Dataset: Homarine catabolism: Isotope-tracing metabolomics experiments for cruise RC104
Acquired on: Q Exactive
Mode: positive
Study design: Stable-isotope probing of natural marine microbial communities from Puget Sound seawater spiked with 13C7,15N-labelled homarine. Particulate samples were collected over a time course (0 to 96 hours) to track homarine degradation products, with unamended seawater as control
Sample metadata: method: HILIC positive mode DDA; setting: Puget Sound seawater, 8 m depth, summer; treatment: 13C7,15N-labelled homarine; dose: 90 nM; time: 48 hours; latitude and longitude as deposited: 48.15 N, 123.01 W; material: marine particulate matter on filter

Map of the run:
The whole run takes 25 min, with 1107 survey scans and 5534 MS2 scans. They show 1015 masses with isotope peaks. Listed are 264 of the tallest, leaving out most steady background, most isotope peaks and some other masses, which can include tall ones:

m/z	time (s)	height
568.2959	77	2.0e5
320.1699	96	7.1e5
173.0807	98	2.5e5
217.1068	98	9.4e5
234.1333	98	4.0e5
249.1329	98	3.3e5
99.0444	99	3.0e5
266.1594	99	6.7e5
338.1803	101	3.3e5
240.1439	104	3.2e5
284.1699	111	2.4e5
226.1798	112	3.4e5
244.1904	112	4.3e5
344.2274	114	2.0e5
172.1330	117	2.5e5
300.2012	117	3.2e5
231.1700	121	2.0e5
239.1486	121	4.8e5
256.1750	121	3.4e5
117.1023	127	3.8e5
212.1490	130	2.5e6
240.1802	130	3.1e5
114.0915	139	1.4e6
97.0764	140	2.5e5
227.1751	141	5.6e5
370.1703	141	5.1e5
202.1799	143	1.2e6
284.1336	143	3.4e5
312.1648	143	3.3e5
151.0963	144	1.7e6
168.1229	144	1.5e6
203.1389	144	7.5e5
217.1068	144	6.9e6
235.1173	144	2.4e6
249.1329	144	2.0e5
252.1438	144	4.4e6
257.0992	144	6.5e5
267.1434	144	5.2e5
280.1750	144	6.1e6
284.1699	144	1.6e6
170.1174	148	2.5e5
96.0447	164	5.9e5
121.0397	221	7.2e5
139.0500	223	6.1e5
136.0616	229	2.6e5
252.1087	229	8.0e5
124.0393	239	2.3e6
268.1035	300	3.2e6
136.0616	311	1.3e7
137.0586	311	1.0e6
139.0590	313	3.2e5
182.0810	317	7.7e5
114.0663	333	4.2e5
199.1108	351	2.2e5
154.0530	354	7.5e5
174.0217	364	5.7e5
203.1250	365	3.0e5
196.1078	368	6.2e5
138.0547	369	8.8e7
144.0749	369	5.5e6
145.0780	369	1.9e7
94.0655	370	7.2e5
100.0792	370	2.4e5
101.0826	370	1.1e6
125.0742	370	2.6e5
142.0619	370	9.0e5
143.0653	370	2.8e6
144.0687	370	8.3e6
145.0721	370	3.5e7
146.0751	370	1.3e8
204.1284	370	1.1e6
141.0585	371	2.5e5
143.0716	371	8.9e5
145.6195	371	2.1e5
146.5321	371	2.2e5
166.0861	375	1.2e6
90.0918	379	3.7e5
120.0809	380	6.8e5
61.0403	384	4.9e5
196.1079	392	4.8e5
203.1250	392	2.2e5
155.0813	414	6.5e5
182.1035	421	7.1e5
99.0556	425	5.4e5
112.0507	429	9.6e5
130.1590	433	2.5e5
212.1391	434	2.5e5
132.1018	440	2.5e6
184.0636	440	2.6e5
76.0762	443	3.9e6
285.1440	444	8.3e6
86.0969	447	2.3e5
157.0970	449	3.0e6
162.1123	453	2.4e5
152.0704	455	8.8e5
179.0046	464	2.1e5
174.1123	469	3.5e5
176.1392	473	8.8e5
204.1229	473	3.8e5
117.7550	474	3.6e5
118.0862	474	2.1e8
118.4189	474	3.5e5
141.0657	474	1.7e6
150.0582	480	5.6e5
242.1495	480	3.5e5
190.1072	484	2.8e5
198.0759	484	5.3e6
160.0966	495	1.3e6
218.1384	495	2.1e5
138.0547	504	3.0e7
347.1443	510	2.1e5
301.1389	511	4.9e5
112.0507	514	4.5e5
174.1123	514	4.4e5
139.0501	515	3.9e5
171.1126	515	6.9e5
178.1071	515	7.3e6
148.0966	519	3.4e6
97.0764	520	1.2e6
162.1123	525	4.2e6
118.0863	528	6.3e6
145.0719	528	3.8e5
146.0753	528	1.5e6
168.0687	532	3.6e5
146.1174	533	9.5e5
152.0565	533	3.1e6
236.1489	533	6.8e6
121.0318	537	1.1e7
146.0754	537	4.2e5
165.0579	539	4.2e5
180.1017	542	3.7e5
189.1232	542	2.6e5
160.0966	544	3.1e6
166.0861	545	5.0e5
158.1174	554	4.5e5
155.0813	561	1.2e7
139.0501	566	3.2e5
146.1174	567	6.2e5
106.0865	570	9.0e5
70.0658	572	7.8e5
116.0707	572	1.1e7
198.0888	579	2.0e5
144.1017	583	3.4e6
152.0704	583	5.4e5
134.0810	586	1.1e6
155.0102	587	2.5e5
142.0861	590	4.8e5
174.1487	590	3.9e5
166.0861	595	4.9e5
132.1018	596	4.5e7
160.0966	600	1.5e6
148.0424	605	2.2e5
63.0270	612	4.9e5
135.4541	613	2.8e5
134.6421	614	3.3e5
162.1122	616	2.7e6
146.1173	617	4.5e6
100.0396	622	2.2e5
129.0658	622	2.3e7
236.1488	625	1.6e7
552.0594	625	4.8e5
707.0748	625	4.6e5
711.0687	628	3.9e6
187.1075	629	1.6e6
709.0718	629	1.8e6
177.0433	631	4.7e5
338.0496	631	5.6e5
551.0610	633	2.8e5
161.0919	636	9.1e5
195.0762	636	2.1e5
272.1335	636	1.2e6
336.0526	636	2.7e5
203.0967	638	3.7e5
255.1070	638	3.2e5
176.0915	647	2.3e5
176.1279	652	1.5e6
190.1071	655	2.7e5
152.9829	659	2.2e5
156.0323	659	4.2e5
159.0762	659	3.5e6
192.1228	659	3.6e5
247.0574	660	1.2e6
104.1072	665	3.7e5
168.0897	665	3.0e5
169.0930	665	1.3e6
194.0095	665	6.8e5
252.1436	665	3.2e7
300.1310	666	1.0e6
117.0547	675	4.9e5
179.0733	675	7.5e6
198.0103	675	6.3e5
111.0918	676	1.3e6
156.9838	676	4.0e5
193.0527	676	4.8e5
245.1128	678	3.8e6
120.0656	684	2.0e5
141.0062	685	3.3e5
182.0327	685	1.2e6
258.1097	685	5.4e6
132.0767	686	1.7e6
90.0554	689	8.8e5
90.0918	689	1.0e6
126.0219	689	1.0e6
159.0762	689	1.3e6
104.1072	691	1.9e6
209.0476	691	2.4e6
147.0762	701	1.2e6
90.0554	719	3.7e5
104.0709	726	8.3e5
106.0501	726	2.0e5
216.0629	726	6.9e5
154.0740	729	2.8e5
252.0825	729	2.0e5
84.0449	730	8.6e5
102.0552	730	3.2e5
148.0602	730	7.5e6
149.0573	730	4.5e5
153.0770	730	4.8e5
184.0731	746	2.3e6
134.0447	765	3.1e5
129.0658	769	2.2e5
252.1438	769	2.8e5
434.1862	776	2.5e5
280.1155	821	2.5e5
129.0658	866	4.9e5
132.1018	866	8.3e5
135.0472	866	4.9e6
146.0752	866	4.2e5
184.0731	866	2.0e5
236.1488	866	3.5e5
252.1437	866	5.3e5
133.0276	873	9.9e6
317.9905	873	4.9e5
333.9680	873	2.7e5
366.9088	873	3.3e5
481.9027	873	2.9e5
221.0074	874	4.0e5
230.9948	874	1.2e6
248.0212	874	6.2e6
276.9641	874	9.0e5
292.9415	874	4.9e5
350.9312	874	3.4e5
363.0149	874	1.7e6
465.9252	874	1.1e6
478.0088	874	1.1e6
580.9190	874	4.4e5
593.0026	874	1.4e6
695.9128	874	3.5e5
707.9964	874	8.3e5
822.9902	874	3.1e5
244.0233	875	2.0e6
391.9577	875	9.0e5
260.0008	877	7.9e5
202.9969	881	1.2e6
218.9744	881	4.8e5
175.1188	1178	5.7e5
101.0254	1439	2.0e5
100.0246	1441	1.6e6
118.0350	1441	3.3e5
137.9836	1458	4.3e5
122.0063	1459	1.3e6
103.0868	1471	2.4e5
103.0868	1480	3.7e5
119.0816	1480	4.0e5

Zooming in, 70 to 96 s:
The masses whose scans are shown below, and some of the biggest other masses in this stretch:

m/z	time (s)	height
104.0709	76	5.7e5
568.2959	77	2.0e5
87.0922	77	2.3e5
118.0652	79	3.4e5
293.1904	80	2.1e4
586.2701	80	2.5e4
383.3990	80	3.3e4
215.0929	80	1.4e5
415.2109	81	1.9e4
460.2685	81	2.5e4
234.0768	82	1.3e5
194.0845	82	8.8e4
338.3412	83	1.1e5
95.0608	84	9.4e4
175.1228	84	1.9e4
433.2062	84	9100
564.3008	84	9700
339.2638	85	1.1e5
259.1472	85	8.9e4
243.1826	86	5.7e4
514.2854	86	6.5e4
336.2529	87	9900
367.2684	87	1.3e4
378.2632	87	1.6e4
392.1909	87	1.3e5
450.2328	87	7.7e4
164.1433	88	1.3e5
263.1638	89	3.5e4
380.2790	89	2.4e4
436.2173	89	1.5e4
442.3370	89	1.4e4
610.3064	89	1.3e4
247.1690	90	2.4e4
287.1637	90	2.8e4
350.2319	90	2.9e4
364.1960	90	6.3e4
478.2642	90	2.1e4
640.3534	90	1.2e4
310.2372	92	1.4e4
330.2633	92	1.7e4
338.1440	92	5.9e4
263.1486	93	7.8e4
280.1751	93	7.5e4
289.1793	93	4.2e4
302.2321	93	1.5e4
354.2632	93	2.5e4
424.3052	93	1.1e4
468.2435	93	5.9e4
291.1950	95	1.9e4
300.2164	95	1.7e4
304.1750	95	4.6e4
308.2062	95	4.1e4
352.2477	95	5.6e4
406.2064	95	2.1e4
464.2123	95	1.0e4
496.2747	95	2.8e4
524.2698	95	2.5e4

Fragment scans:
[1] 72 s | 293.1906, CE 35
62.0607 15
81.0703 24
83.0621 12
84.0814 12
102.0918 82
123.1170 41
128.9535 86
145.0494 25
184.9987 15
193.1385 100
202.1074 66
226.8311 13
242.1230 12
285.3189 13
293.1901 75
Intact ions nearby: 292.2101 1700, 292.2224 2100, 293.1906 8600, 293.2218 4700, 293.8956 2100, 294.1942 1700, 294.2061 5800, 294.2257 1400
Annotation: Small ions: 123.1170 C9H15+, 102.0918 C5H12NO+, 84.0814 C5H10N+, 81.0703 C6H9+, 62.0607 C2H8NO+.

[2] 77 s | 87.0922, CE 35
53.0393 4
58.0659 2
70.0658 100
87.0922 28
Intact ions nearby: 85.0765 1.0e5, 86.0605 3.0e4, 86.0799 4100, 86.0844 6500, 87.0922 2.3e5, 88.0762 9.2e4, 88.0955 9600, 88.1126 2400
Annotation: Likely formula C4H10N2 ([M+H]+, ion C4H11N2+).
Candidates for C4H10N2 [M+H]+, with the chance of each: 2-methylprop-1-ene-1,1-diamine, CC(C)=C(N)N, p=11%; 1-imino-2-methylpropan-2-amine, CC(C)(N)C=N, p=4%; but-3-ene-1,1-diamine, C=CCC(N)N, p=4%; 2-(methylideneamino)propan-2-amine, C=NC(C)(C)N, p=4%; pyrrolidin-3-amine, NC1CCNC1, p=3%; something else, p=74%
Peak assignments: 70.0658 C4H8N+ loss of NH3; 87.0922 precursor

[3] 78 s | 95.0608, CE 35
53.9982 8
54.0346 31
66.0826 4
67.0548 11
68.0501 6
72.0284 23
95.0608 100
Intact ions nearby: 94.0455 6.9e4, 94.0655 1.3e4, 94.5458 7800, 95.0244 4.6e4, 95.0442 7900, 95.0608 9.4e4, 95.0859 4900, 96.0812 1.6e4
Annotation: Precursor loses HCN to 68.0501. Small ions: 68.0501 C4H6N+, 67.0548 C5H7+.

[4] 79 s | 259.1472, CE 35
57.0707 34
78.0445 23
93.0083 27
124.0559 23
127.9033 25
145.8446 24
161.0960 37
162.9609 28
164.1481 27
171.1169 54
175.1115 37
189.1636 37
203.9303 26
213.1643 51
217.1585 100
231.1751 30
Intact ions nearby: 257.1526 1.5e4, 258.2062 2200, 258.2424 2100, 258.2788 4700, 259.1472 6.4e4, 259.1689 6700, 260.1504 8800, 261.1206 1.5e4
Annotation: Small ions: 171.1169 C13H15+.

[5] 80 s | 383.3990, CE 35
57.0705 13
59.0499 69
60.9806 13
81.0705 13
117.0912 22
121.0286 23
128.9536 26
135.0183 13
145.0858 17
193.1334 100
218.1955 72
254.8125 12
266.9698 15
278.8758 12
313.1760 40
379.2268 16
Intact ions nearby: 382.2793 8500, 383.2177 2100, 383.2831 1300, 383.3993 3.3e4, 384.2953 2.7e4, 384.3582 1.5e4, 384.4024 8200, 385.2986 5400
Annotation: Small ions: 145.0858 C7H13O3+, 117.0912 C6H13O2+, 81.0705 C6H9+, 57.0705 C4H9+.

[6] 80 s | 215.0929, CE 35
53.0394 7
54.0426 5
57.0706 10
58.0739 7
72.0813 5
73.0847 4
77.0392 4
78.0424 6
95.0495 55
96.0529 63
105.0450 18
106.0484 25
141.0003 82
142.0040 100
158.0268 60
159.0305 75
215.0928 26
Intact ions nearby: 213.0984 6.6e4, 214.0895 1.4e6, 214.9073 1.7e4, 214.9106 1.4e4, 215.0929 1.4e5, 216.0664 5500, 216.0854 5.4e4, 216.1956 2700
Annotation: Precursor loses C4H8 to 159.0305. Small ions: 105.0450 C6H5N2+, 95.0495 C6H7O+.

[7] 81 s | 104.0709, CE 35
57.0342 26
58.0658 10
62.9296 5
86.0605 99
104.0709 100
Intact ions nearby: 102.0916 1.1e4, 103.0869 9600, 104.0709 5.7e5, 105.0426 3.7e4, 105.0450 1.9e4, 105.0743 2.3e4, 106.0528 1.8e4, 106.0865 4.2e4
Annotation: Likely 3-aminoisobutanoic acid, CC(CN)C(=O)O (C4H9NO2, [M+H]+).
Candidates for C4H9NO2 [M+H]+, with the chance of each: 3-aminoisobutanoic acid, CC(CN)C(=O)O, p=80%; something else, p=20%
Peak assignments: 57.0342 C3H5O+ loss of CH5NO; 58.0658 C3H8N+ loss of CH2O2; 86.0605 C4H8NO+ loss of H2O; 104.0709 precursor

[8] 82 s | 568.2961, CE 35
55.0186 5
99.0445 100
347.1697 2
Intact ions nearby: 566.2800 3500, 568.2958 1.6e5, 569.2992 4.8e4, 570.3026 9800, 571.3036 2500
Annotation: Likely formula C25H42O13 ([M+NH4]+, ion C25H46NO13+).
Peak assignments: 55.0186 C3H3O+; 99.0445 C5H7O2+

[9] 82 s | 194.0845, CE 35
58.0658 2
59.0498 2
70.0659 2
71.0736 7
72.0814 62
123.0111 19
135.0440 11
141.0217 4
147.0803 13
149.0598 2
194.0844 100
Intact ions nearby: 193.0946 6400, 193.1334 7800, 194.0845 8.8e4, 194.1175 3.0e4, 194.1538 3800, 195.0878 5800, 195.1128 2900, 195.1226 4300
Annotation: Ion formula probably C7H16NO3S+.
Peak assignments: 72.0814 C4H10N+ loss of C3H6O3S; 123.0111 C3H7O3S+ loss of C4H9N; 194.0844 precursor

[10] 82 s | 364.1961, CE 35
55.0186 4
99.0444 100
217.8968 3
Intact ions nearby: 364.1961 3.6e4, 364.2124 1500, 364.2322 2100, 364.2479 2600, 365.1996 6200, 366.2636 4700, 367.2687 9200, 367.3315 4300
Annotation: Likely C=CC(=O)OCCOCCOCCOCCOCCOC(=O)C=C (C16H26O8, [M+NH4]+).
Candidates for C16H26O8 [M+NH4]+, with the chance of each: C=CC(=O)OCCOCCOCCOCCOCCOC(=O)C=C, p=70%; C=COCOCCOC(=O)CCCCOCOCCOC(=O)C=C, p=3%; C=CC(=O)OCCOC1(OC(=O)OC(C)(C)C(C)(C)CC)COO1, p=3%; something else, p=24%
Peak assignments: 55.0186 C3H3O+; 99.0444 C5H7O2+ (piece *CCOC(=O)C=C)

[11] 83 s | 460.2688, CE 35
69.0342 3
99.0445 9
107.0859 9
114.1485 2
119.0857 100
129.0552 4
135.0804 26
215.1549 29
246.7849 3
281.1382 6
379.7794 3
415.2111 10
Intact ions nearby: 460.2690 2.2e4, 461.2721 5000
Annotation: Ion formula probably C26H38NO6+. This scan alone may not settle the call.
Peak assignments: 99.0445 C5H7O2+; 107.0859 C8H11+; 119.0857 C9H11+; 129.0552 C6H9O3+; 135.0804 C9H11O+; 281.1382 C15H21O5+ loss of C11H17NO; 415.2111 C24H31O6+ loss of C2H7N

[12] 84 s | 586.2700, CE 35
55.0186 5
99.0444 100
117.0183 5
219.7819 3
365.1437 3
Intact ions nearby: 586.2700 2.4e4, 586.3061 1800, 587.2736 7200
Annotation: Ion formula probably C24H44NO15+.
Peak assignments: 55.0186 C3H3O+; 99.0444 C5H7O2+; 117.0183 C4H5O4+

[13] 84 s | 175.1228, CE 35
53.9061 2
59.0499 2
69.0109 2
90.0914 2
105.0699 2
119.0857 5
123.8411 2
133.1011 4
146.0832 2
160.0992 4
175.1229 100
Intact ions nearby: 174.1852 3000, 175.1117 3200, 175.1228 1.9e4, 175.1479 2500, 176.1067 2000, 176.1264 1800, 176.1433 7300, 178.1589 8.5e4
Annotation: Ion formula probably C11H15N2+. This scan alone may not settle the call.
Peak assignments: 105.0699 C8H9+ loss of C3H6N2; 119.0857 C9H11+ loss of C2H4N2; 133.1011 C10H13+ loss of CH2N2; 146.0832 C9H10N2+•; 160.0992 C10H12N2+•; 175.1229 precursor

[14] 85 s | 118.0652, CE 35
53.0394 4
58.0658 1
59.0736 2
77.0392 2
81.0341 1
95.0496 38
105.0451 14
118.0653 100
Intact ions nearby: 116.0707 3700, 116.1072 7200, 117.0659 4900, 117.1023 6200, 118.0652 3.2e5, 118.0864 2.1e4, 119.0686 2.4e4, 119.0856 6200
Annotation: Ion formula probably C8H8N+.

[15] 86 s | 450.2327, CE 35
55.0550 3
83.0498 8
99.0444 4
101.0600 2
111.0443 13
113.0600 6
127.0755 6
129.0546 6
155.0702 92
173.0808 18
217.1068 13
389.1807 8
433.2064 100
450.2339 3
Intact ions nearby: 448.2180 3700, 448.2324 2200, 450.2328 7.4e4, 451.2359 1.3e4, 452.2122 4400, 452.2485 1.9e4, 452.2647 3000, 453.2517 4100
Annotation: Likely 1,4,7,14,17,20-hexaoxacyclohexacosane-8,13,21,26-tetrone, O=C1CCCCC(=O)OCCOCCOC(=O)CCCCC(=O)OCCOCCO1 (C20H32O10, [M+NH4]+).
Candidates for C20H32O10 [M+NH4]+, with the chance of each: 1,4,7,14,17,20-hexaoxacyclohexacosane-8,13,21,26-tetrone, O=C1CCCCC(=O)OCCOCCOC(=O)CCCCC(=O)OCCOCCO1, p=72%; something else, p=28%
Peak assignments: 83.0498 C5H7O+; 111.0443 C6H7O2+; 113.0600 C6H9O2+; 127.0755 C7H11O2+; 129.0546 C6H9O3+; 155.0702 C8H11O3+; 173.0808 C8H13O4+; 217.1068 C10H17O5+; 389.1807 C18H29O9+ loss of C2H7NO; 433.2064 C20H33O10+ loss of NH3; 450.2339 precursor

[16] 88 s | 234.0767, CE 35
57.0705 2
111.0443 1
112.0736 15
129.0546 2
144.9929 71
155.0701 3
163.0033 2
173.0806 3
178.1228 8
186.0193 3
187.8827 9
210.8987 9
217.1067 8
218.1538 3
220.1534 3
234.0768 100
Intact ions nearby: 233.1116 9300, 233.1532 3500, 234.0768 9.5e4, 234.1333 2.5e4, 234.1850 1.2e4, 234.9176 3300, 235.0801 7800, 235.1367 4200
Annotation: Tentatively C[N+](C)(CCO)CCCS(=O)(=O)[O-] (C7H17NO4S, [M+Na]+). Likely class: Organic sulfonic acids and derivatives.
Candidates for C7H17NO4S [M+Na]+, with the chance of each: C[N+](C)(CCO)CCCS(=O)(=O)[O-], p=53%; something else, p=47%
Peak assignments: 112.0736 C4H11NNaO+ loss of C3H6O3S; 144.9929 C3H6NaO3S+ loss of C4H11NO; 234.0768 precursor

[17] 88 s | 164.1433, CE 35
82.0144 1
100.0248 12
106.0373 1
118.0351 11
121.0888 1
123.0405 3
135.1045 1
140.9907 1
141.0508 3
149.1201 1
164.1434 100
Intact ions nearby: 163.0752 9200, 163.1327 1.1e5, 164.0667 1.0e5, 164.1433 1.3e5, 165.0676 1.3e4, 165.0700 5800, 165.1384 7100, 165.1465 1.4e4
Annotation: Ion formula probably C11H18N+.

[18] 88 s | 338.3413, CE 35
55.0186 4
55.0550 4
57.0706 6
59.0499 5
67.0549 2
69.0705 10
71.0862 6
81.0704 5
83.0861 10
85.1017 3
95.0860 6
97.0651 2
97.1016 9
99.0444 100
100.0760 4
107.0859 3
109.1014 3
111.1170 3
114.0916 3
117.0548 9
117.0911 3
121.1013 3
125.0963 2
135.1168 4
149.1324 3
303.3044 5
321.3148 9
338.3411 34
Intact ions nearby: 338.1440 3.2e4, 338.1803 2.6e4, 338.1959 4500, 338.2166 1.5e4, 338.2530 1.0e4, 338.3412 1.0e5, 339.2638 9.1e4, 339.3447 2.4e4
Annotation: Composition C22H44NO+; not identified further. Much of the strong signal is not assigned to this ion.

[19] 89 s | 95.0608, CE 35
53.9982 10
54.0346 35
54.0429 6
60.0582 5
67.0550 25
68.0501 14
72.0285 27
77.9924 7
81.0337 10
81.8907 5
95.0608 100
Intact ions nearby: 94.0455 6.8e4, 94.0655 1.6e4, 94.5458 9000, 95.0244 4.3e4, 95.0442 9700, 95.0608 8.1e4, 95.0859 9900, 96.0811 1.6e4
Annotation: Precursor loses HCN to 68.0501. Small ions: 68.0501 C4H6N+.

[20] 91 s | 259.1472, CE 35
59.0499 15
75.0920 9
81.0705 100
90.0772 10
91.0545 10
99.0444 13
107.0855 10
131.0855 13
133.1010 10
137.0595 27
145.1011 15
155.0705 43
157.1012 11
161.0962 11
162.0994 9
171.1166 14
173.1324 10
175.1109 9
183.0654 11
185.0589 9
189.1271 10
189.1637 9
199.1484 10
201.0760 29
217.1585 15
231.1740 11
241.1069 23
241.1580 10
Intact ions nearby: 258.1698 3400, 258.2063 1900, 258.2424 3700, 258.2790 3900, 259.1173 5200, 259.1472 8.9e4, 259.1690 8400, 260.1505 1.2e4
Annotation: Small ions: 157.1012 C12H13+, 145.1011 C11H13+, 133.1010 C10H13+, 131.0855 C10H11+, 107.0855 C8H11+, 99.0444 C5H7O2+, 91.0545 C7H7+, 81.0705 C6H9+, 75.0920 C3H11N2+.

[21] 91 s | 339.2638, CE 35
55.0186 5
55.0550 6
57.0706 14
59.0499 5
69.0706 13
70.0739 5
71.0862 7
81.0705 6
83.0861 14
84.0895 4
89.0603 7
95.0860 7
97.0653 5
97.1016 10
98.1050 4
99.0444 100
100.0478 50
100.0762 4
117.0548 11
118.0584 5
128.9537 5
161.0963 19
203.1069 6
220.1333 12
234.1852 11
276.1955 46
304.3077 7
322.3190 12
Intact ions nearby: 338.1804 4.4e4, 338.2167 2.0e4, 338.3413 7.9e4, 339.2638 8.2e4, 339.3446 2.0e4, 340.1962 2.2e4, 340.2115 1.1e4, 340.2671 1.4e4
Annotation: Small ions: 117.0548 C5H9O3+, 99.0444 C5H7O2+, 97.1016 C7H13+, 95.0860 C7H11+, 89.0603 C4H9O2+, 83.0861 C6H11+, 81.0705 C6H9+, 71.0862 C5H11+.

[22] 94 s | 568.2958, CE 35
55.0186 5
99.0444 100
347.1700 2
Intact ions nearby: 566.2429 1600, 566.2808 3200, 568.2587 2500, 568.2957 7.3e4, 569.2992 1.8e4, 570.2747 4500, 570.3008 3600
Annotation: Likely formula C25H42O13 ([M+NH4]+, ion C25H46NO13+).
Peak assignments: 55.0186 C3H3O+; 99.0444 C5H7O2+

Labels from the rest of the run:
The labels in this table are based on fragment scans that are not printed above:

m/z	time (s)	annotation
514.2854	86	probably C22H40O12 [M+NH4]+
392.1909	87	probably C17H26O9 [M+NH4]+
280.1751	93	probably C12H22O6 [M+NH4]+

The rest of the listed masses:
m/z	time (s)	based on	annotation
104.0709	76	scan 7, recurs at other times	likely 3-aminoisobutanoic acid, C4H9NO2 [M+H]+ (perhaps background, or a peak's tail)
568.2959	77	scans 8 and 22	probably C25H42O13 [M+NH4]+
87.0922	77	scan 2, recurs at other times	probably C4H10N2 [M+H]+ (perhaps background, or a peak's tail)
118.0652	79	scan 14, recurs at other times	tentatively C8H8N+ (perhaps background, or a peak's tail)
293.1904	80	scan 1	not assigned
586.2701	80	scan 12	tentatively C24H44NO15+
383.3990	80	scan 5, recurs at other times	not assigned (perhaps background, or a peak's tail)
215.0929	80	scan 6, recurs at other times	not assigned (perhaps background, or a peak's tail)
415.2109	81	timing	probably an in-source fragment of the molecule that gives 460.2685 (tentatively C26H38NO6+)
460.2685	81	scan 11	tentatively C26H38NO6+
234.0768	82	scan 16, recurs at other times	tentatively C[N+](C)(CCO)CCCS(=O)(=O)[O-], C7H17NO4S [M+Na]+, usually a lab contaminant (perhaps background, or a peak's tail)
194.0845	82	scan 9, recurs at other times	tentatively C7H16NO3S+ (perhaps background, or a peak's tail)
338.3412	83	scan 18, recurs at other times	probably C22H44NO+ (the spectrum may be mixed) (perhaps background, or a peak's tail)
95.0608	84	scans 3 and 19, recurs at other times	not assigned (perhaps background, or a peak's tail)
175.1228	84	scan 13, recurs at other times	tentatively C11H15N2+ (perhaps background, or a peak's tail)
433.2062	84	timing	probably [M+H]+ of the molecule that gives 450.2328 (C20H32O10), usually a lab contaminant
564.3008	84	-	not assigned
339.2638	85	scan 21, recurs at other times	not assigned (perhaps background, or a peak's tail)
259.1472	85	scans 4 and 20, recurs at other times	not assigned (perhaps background, or a peak's tail)
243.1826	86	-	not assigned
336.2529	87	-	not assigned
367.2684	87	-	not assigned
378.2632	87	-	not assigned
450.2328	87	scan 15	likely 1,4,7,14,17,20-hexaoxacyclohexacosane-8,13,21,26-tetrone, C20H32O10 [M+NH4]+, usually a lab contaminant
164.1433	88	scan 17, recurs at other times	tentatively C11H18N+ (perhaps background, or a peak's tail)
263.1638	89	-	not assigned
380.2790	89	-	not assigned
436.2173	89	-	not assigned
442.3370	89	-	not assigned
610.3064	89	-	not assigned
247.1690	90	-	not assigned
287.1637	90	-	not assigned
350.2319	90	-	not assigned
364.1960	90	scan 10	likely C=CC(=O)OCCOCCOCCOCCOCCOC(=O)C=C, C16H26O8 [M+NH4]+, usually a lab contaminant
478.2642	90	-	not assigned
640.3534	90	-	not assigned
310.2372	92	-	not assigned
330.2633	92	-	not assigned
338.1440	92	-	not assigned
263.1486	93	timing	probably [M+H]+ of the molecule that gives 280.1751 (C12H22O6)
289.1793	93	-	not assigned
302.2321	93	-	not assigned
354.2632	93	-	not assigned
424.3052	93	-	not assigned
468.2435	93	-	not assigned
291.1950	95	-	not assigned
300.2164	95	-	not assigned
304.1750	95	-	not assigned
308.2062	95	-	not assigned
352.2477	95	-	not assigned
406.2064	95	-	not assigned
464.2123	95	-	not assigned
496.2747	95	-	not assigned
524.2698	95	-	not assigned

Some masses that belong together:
- At 87 s, 2 masses probably come from one molecule, likely 1,4,7,14,17,20-hexaoxacyclohexacosane-8,13,21,26-tetrone (C20H32O10), usually a lab contaminant: 450.2328 [M+NH4]+ and 433.2062 [M+H]+.
- At 93 s, 2 masses probably come from one molecule, C12H22O6: 280.1751 [M+NH4]+ and 263.1486 [M+H]+.